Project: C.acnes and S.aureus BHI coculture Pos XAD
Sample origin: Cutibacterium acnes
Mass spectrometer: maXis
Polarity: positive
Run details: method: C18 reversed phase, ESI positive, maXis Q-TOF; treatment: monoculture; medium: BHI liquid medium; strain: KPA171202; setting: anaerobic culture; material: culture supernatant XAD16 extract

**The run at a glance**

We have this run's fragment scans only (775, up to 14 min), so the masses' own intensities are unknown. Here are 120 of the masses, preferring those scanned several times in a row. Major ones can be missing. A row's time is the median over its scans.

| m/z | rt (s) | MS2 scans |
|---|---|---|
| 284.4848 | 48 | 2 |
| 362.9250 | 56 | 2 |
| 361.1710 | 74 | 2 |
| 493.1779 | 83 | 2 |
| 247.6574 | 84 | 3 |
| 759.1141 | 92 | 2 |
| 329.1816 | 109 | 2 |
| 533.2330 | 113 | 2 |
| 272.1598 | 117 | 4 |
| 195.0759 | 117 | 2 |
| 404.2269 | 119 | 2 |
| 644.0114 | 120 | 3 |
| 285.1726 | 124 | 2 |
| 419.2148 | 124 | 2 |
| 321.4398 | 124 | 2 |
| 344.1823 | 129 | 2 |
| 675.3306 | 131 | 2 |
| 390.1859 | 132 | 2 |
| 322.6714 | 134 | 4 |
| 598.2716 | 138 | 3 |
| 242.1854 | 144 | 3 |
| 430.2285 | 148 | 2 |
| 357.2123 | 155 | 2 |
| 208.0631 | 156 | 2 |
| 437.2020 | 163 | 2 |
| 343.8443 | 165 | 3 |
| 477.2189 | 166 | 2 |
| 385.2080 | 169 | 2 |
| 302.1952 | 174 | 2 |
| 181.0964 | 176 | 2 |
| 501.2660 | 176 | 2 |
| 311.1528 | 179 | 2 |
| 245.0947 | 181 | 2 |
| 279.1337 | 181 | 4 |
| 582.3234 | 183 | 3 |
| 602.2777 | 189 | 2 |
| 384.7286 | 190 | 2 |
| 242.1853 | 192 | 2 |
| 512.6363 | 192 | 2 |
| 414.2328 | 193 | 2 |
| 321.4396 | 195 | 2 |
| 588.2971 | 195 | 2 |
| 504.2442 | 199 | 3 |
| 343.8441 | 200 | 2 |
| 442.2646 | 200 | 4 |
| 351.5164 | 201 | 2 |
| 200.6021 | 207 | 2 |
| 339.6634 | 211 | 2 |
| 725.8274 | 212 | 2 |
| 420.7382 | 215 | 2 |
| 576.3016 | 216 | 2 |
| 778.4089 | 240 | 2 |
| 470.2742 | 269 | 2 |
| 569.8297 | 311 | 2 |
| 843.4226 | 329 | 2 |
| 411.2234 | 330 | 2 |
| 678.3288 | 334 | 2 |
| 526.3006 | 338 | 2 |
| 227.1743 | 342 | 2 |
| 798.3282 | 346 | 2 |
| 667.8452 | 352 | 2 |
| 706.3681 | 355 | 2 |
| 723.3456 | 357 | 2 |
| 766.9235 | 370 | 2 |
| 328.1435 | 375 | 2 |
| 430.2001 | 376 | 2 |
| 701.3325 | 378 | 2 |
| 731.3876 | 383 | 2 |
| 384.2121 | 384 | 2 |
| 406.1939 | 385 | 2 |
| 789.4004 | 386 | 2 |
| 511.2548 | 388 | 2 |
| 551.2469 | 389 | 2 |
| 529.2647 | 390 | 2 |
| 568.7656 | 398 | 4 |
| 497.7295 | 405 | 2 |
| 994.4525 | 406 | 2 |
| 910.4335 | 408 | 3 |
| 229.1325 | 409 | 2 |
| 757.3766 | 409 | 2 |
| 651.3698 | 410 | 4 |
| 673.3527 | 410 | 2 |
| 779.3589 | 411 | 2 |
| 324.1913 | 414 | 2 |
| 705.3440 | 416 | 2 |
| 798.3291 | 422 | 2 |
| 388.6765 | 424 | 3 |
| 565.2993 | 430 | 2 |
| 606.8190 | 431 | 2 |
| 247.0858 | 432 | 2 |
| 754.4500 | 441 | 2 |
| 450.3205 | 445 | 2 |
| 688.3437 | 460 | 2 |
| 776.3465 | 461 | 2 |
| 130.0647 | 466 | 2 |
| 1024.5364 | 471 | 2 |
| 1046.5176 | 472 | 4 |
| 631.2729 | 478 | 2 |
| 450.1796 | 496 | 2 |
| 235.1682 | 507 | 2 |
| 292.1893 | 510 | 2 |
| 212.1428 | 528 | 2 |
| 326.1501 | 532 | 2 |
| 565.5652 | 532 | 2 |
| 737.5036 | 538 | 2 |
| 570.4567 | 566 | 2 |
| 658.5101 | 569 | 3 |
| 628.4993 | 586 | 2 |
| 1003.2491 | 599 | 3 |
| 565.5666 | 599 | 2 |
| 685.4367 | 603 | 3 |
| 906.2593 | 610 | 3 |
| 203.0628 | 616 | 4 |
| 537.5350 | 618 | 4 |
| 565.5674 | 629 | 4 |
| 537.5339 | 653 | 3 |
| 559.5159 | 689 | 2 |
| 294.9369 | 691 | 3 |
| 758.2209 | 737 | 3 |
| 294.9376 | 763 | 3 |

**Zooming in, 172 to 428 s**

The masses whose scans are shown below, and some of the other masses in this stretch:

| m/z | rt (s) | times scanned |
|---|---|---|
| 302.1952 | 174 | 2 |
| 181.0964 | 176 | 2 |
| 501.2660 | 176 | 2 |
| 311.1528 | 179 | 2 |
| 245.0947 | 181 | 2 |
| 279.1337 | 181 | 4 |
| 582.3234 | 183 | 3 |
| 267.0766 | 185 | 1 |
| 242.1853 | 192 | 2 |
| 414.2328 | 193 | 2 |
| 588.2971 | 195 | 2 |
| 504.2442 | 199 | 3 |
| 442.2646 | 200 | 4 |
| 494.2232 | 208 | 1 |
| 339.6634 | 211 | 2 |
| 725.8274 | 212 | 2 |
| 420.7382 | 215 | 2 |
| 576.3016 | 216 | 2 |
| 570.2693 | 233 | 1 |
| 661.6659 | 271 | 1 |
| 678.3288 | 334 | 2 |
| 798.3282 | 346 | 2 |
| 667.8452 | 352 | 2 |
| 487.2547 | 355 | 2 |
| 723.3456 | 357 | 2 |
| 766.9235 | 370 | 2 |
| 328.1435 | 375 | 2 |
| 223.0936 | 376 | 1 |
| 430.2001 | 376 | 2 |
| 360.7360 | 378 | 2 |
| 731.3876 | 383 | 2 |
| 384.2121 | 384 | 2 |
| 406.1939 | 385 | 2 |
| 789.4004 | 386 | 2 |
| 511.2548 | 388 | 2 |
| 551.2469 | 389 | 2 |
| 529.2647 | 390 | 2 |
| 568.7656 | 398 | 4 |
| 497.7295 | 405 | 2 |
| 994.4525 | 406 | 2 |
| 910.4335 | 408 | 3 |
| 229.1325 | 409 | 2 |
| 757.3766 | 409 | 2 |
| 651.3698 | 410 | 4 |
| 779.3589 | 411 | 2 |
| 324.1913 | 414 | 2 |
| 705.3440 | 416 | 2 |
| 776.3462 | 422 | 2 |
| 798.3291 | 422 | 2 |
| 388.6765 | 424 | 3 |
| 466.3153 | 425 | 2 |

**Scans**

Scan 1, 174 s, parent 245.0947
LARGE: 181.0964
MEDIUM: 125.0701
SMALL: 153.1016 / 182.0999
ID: [M+H]+ of C10H16N2O3S; a weak lead is Cyclo(L-Pro-OMet), C[S+]([O-])CCC1NC(=O)C2CCCN2C1=O or something close to it. Class: Carboxylic acids and derivatives.
Peaks:
  181.0964 C9H13N2O2+ (CH4OS lost)
  153.1016 C8H13N2O+ (C2H4O2S lost)
  125.0701 C6H9N2O+

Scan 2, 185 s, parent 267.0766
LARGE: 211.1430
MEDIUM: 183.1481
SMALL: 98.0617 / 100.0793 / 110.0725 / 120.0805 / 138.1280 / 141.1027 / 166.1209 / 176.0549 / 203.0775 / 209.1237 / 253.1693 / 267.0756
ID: Elutes with scan 1, and together they fit one molecule, C10H16N2O3S, as [M+H]+ there and [M+Na]+ here. The ion is then C10H16N2NaO3S+.

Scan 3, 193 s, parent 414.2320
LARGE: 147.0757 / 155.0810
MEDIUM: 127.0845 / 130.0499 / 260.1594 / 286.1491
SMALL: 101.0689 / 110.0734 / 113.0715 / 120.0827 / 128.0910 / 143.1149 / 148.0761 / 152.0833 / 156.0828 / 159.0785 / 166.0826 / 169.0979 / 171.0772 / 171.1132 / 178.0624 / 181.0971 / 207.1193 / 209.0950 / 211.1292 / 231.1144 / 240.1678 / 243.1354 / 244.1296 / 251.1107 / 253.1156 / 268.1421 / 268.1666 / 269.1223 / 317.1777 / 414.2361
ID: [M+H]+ of C18H31N5O6; a weak lead is CC(C)CC(NC(=O)CNC(=O)C1CCCN1)C(=O)NC(CCC(N)=O)C(=O)O or something close to it. Class: Polypeptides.
Ranked candidates for C18H31N5O6 [M+H]+:
  CC(C)CC(NC(=O)CNC(=O)C1CCCN1)C(=O)NC(CCC(N)=O)C(=O)O, p=19%
  CCC(C)C(NC(=O)CNC(=O)C1CCCN1)C(=O)NC(CCC(N)=O)C(=O)O (in silico), p=5%
  none of these, p=76%
Peaks:
  414.2361 C18H32N5O6+ precursor
  286.1491 C11H20N5O4+
  260.1594 C11H22N3O4+
  244.1296 C10H18N3O4+
  209.0950 C15H13O+
  171.1132 C8H15N2O2+
  171.0772 C7H11N2O3+
  169.0979 C8H13N2O2+
  166.0826 C4H12N3O4+
  155.0810 C7H11N2O2+
  147.0757 C5H11N2O3+
  130.0499 C5H8NO3+

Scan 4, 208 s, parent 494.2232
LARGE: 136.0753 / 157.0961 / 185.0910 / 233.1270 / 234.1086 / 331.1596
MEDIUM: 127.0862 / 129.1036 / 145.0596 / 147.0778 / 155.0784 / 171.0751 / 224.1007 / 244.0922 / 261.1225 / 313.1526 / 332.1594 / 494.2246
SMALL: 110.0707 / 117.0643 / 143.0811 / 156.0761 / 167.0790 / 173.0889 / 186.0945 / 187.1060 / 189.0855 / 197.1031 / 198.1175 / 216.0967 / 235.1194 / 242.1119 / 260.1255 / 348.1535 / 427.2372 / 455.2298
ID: [M+H]+ of C22H31N5O8; a weak lead is CC(NC(=O)CNC(=O)C(CO)NC(=O)C1CCCN1C(=O)C(N)Cc1ccc(O)cc1)C(=O)O or something close to it.
Peaks:
  494.2246 C22H32N5O8+ precursor
  348.1535 C17H22N3O5+
  332.1594 C17H22N3O4+
  331.1596 C13H23N4O6+
  261.1225 C14H17N2O3+
  244.0922 C9H14N3O5+
  242.1119 C10H16N3O4+
  235.1194 C11H15N4O2+
  234.1086 C8H16N3O5+
  233.1270 C13H17N2O2+
  216.0967 C8H14N3O4+
  197.1031 C8H13N4O2+
  185.0910 C8H13N2O3+
  157.0961 C7H13N2O2+
  156.0761 C6H10N3O2+
  147.0778 C8H9N3+•
  145.0596 C5H9N2O3+
  143.0811 C6H11N2O2+
  136.0753 C8H10NO+
  127.0862 C6H11N2O+
  110.0707 C5H8N3+

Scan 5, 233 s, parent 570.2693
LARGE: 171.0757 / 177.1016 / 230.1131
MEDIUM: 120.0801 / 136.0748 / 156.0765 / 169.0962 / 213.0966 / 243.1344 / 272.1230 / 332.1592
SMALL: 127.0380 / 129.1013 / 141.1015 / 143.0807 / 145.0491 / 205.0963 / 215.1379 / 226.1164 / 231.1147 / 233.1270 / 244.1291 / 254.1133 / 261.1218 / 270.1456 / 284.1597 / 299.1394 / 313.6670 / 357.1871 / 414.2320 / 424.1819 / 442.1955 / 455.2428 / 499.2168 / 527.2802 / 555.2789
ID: By mass alone: 171.0757 C7H11N2O3+, 143.0807 C6H11N2O2+, 120.0801 C8H10N+.

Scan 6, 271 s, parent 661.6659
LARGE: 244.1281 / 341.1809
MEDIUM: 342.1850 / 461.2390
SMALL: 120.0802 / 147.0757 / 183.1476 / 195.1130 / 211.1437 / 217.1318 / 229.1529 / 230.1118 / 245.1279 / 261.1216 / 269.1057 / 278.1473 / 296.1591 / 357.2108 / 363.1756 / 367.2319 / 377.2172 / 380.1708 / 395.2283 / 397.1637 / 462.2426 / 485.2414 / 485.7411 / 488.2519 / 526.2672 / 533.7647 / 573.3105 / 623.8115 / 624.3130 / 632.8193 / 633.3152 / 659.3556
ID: By mass alone: 147.0757 C5H11N2O3+, 120.0802 C8H10N+.

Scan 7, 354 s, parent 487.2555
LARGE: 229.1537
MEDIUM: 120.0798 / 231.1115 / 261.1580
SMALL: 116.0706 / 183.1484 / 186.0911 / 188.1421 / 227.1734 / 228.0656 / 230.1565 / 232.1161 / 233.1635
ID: Composition C25H35N4O6+; not identified further.
Peaks:
  261.1580 C15H21N2O2+
  233.1635 C14H21N2O+
  231.1115 C13H15N2O2+
  229.1537 C11H21N2O3+
  186.0911 C12H12NO+
  183.1484 C10H19N2O+
  120.0798 C8H10N+
  116.0706 C5H10NO2+

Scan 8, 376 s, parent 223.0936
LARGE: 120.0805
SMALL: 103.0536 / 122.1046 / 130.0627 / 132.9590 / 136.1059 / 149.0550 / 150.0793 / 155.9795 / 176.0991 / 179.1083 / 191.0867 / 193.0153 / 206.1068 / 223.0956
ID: By mass alone: 120.0805 C8H10N+.

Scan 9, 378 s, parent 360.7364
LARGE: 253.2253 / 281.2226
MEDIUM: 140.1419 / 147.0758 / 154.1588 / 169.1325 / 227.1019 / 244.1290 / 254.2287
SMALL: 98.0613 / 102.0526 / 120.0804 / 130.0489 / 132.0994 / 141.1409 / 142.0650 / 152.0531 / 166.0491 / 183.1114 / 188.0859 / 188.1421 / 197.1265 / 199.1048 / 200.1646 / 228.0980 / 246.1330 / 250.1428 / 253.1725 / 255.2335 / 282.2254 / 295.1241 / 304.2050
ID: By mass alone: 154.1588 C10H20N+, 147.0758 C5H11N2O3+, 142.0650 C10H8N+, 120.0804 C8H10N+.

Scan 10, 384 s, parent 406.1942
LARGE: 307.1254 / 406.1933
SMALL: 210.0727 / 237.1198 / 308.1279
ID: C18H29N3NaO6+; most likely C18H29N3O6 as [M+Na]+. No structure assigned.
Peaks:
  406.1933 C18H29N3NaO6+ precursor
  307.1254 C13H20N2NaO5+ (C5H9NO lost)
  237.1198 C10H18N2NaO3+

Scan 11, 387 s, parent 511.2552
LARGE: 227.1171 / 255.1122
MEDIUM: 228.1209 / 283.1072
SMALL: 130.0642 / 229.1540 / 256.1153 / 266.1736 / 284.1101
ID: C27H35N4O6+; most likely C27H34N4O6 as [M+H]+. No structure assigned.
Peaks:
  283.1072 C16H15N2O3+
  255.1122 C15H15N2O2+
  229.1540 C11H21N2O3+
  227.1171 C14H15N2O+
  130.0642 C9H8N+

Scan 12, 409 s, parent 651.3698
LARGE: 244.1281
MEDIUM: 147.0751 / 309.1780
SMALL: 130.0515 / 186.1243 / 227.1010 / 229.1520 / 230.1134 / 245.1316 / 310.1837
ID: Composition C31H51N6O9+; not identified further.
Peaks:
  244.1281 C10H18N3O4+
  230.1134 C9H16N3O4+

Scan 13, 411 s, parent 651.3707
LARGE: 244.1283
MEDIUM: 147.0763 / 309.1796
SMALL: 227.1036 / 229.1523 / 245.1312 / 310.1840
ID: Composition C31H51N6O9+; not identified further.
Peaks:
  309.1796 C16H25N2O4+
  244.1283 C10H18N3O4+
  147.0763 C5H11N2O3+

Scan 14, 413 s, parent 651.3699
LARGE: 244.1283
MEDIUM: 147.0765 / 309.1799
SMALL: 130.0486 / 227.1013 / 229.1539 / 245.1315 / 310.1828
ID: Composition C31H51N6O9+; not identified further.
Peaks:
  244.1283 C10H18N3O4+
  229.1539 C11H21N2O3+
  227.1013 C10H15N2O4+
  147.0765 C5H11N2O3+

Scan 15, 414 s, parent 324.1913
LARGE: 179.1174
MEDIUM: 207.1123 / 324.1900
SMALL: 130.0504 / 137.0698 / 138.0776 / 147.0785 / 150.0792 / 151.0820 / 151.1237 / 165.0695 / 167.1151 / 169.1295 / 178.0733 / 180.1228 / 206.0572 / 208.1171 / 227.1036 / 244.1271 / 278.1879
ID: C16H26N3O4+; most likely C16H25N3O4 as [M+H]+. No structure assigned. Class: Carboxylic acids and derivatives.
Peaks:
  324.1900 C16H26N3O4+ precursor
  207.1123 C11H15N2O2+
  179.1174 C10H15N2O+
  165.0695 C13H9+
  151.1237 C9H15N2+
  150.0792 C8H10N2O+•
  137.0698 C7H9N2O+
  130.0504 C5H8NO3+

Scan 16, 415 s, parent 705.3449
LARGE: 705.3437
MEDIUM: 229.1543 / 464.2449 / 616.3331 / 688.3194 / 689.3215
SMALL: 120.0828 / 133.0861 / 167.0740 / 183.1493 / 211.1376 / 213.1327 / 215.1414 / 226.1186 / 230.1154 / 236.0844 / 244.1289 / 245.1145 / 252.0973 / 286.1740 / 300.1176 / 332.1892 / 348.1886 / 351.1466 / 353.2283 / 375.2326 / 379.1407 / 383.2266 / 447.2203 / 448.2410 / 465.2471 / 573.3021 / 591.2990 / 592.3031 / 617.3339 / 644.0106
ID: Neutral losses: NH3 to 688.3194, C5H8O4 to 573.3021. By mass alone: 133.0861 C6H13O3+.

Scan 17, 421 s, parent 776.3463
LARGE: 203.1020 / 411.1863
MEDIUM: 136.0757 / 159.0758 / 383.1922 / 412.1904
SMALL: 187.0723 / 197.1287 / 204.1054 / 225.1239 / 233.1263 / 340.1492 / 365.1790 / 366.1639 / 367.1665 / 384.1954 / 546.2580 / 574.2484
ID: C35H50N7O13+; most likely C35H49N7O13 as [M+H]+. No structure assigned. Class: Polypeptides.
Ranked candidates for C35H49N7O13 [M+H]+:
  CC(C)CC(NC(=O)C1CCC(=O)N1)C(=O)NC(CC(=O)O)C(=O)NC(C)C(=O)NC(Cc1ccc(O)cc1)C(=O)N1CCCC1C(=O)NC(CO)C(=O)O (in silico), p=10%
  none of these, p=90%
Peaks:
  225.1239 C11H17N2O3+
  203.1020 C8H15N2O4+
  197.1287 C10H17N2O2+
  159.0758 C6H11N2O3+
  136.0757 C8H10NO+

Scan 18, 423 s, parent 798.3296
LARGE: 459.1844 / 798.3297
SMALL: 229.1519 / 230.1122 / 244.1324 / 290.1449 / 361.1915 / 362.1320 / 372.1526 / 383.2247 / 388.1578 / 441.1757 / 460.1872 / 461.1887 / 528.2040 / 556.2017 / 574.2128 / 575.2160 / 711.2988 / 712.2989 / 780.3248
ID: Elutes with scan 17, and the two masses fit one molecule, C35H49N7O13, as [M+H]+ there and [M+Na]+ here. So this ion is probably C35H49N7NaO13+.
Peaks:
  798.3297 C35H49N7NaO13+ precursor
  290.1449 C10H20N5O5+
  244.1324 C15H18NO2+
  229.1519 C9H22N2NaO3+

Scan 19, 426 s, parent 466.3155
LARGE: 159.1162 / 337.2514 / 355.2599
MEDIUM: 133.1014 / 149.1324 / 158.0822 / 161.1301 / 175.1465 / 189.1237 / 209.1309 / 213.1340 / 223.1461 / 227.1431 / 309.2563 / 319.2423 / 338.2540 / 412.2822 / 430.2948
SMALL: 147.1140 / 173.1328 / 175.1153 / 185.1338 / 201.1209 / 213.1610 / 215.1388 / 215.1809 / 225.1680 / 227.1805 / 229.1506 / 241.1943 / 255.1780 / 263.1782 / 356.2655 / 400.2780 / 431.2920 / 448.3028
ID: glycohyocholic acid, CC(CCC(=O)NCC(=O)O)C1CCC2C3C(O)C(O)C4CC(O)CCC4(C)C3CCC12C or a close isomer (C26H43NO6, [M+H]+). Class: Steroids and steroid derivatives.
Ranked candidates for C26H43NO6 [M+H]+:
  glycohyocholic acid, CC(CCC(=O)NCC(=O)O)C1CCC2C3C(O)C(O)C4CC(O)CCC4(C)C3CCC12C, p=24%
  CC(CCC(=O)NCC(=O)O)C1CCC2C3CC(O)C4CC(O)CCC4(C)C3CC(O)C12C, p=10%
  CC(CCC(=O)NCC(=O)O)C1CCC2C3(O)CCC4CC(O)CCC4(C)C3CC(O)C12C, p=5%
  CC12CCC3C(CCC4CCC(O)C(O)C43C)C1CCC2C(CO)CCC(=O)NCC(=O)O, p=4%
  CC(CCC(=O)NCC(=O)O)C1CCC2C3CC(O)C4(O)CC(O)CCC4(C)C3CCC12C, p=4%
  none of these, p=53%
Peaks:
  448.3028 C26H42NO5+ (H2O lost)
  430.2948 C26H40NO4+ (2 H2O lost)
  412.2822 C26H38NO3+ (3 H2O lost)
  337.2514 C24H33O+
  319.2423 C24H31+
  309.2563 C23H33+
  241.1943 C18H25+
  227.1805 C17H23+
  227.1431 C16H19O+
  209.1309 C16H17+
  173.1328 C13H17+
  159.1162 C12H15+
  149.1324 C11H17+
  133.1014 C10H13+

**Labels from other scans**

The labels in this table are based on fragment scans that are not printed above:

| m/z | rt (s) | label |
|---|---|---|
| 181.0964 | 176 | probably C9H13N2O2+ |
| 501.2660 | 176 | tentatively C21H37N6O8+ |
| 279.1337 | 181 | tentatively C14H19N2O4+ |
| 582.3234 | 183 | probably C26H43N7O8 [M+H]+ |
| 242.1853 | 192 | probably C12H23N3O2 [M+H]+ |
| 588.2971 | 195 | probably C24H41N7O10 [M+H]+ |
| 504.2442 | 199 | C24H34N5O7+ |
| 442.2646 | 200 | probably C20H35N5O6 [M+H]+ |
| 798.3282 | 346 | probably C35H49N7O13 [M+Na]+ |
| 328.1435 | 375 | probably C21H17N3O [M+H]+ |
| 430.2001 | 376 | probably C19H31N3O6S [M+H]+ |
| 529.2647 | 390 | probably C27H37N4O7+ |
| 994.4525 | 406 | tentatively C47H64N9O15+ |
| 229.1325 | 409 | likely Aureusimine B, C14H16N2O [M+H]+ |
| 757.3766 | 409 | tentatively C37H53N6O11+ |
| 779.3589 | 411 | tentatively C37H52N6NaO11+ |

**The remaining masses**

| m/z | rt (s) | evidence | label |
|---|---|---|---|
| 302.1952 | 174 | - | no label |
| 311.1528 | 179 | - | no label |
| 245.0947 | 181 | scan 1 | tentatively Cyclo(L-Pro-OMet) or an isomer, C10H16N2O3S [M+H]+ |
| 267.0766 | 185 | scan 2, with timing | probably [M+Na]+ of the molecule that gives 245.0947 (tentatively Cyclo(L-Pro-OMet) or an isomer) |
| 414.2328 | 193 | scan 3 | tentatively CC(C)CC(NC(=O)CNC(=O)C1CCCN1)C(=O)NC(CCC(N)=O)C(=O)O or an isomer, C18H31N5O6 [M+H]+ |
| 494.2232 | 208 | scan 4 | tentatively CC(NC(=O)CNC(=O)C(CO)NC(=O)C1CCCN1C(=O)C(N)Cc1ccc(O)cc1)C(=O)O or an isomer, C22H31N5O8 [M+H]+ |
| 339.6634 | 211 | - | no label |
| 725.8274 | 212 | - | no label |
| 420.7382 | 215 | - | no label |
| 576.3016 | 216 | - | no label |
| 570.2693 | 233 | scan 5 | no label |
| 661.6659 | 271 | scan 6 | no label |
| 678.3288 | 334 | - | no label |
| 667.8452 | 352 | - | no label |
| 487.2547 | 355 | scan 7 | C25H35N4O6+ |
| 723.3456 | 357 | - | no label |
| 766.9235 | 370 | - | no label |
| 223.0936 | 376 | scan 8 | no label |
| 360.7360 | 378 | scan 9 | no label |
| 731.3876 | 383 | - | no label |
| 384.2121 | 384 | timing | probably [M+H]+ of the molecule that gives 406.1939 (C18H29N3O6) |
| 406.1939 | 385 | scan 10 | probably C18H29N3O6 [M+Na]+ |
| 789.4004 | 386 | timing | probably [2M+Na]+ of the molecule that gives 406.1939 (C18H29N3O6) |
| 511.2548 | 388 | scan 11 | probably C27H34N4O6 [M+H]+ |
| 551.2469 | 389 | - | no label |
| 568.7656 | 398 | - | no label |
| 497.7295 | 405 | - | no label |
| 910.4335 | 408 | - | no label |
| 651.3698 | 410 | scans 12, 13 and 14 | C31H51N6O9+ |
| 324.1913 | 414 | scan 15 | probably C16H25N3O4 [M+H]+ |
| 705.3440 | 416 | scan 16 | no label |
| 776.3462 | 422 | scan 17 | probably C35H49N7O13 [M+H]+ |
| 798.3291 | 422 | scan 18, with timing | probably [M+Na]+ of the molecule that gives 776.3462 (C35H49N7O13) |
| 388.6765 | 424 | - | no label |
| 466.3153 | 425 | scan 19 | glycohyocholic acid or an isomer, C26H43NO6 [M+H]+ |

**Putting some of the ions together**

- At 181 s, 2 masses probably come from one molecule, tentatively Cyclo(L-Pro-OMet) or an isomer (C10H16N2O3S): 245.0947 [M+H]+ and 267.0766 [M+Na]+.
- At 385 s, 3 masses probably come from one molecule, C18H29N3O6: 406.1939 [M+Na]+, 384.2121 [M+H]+ and 789.4004 [2M+Na]+.
- At 422 s, 2 masses probably come from one molecule, C35H49N7O13: 776.3462 [M+H]+ and 798.3291 [M+Na]+.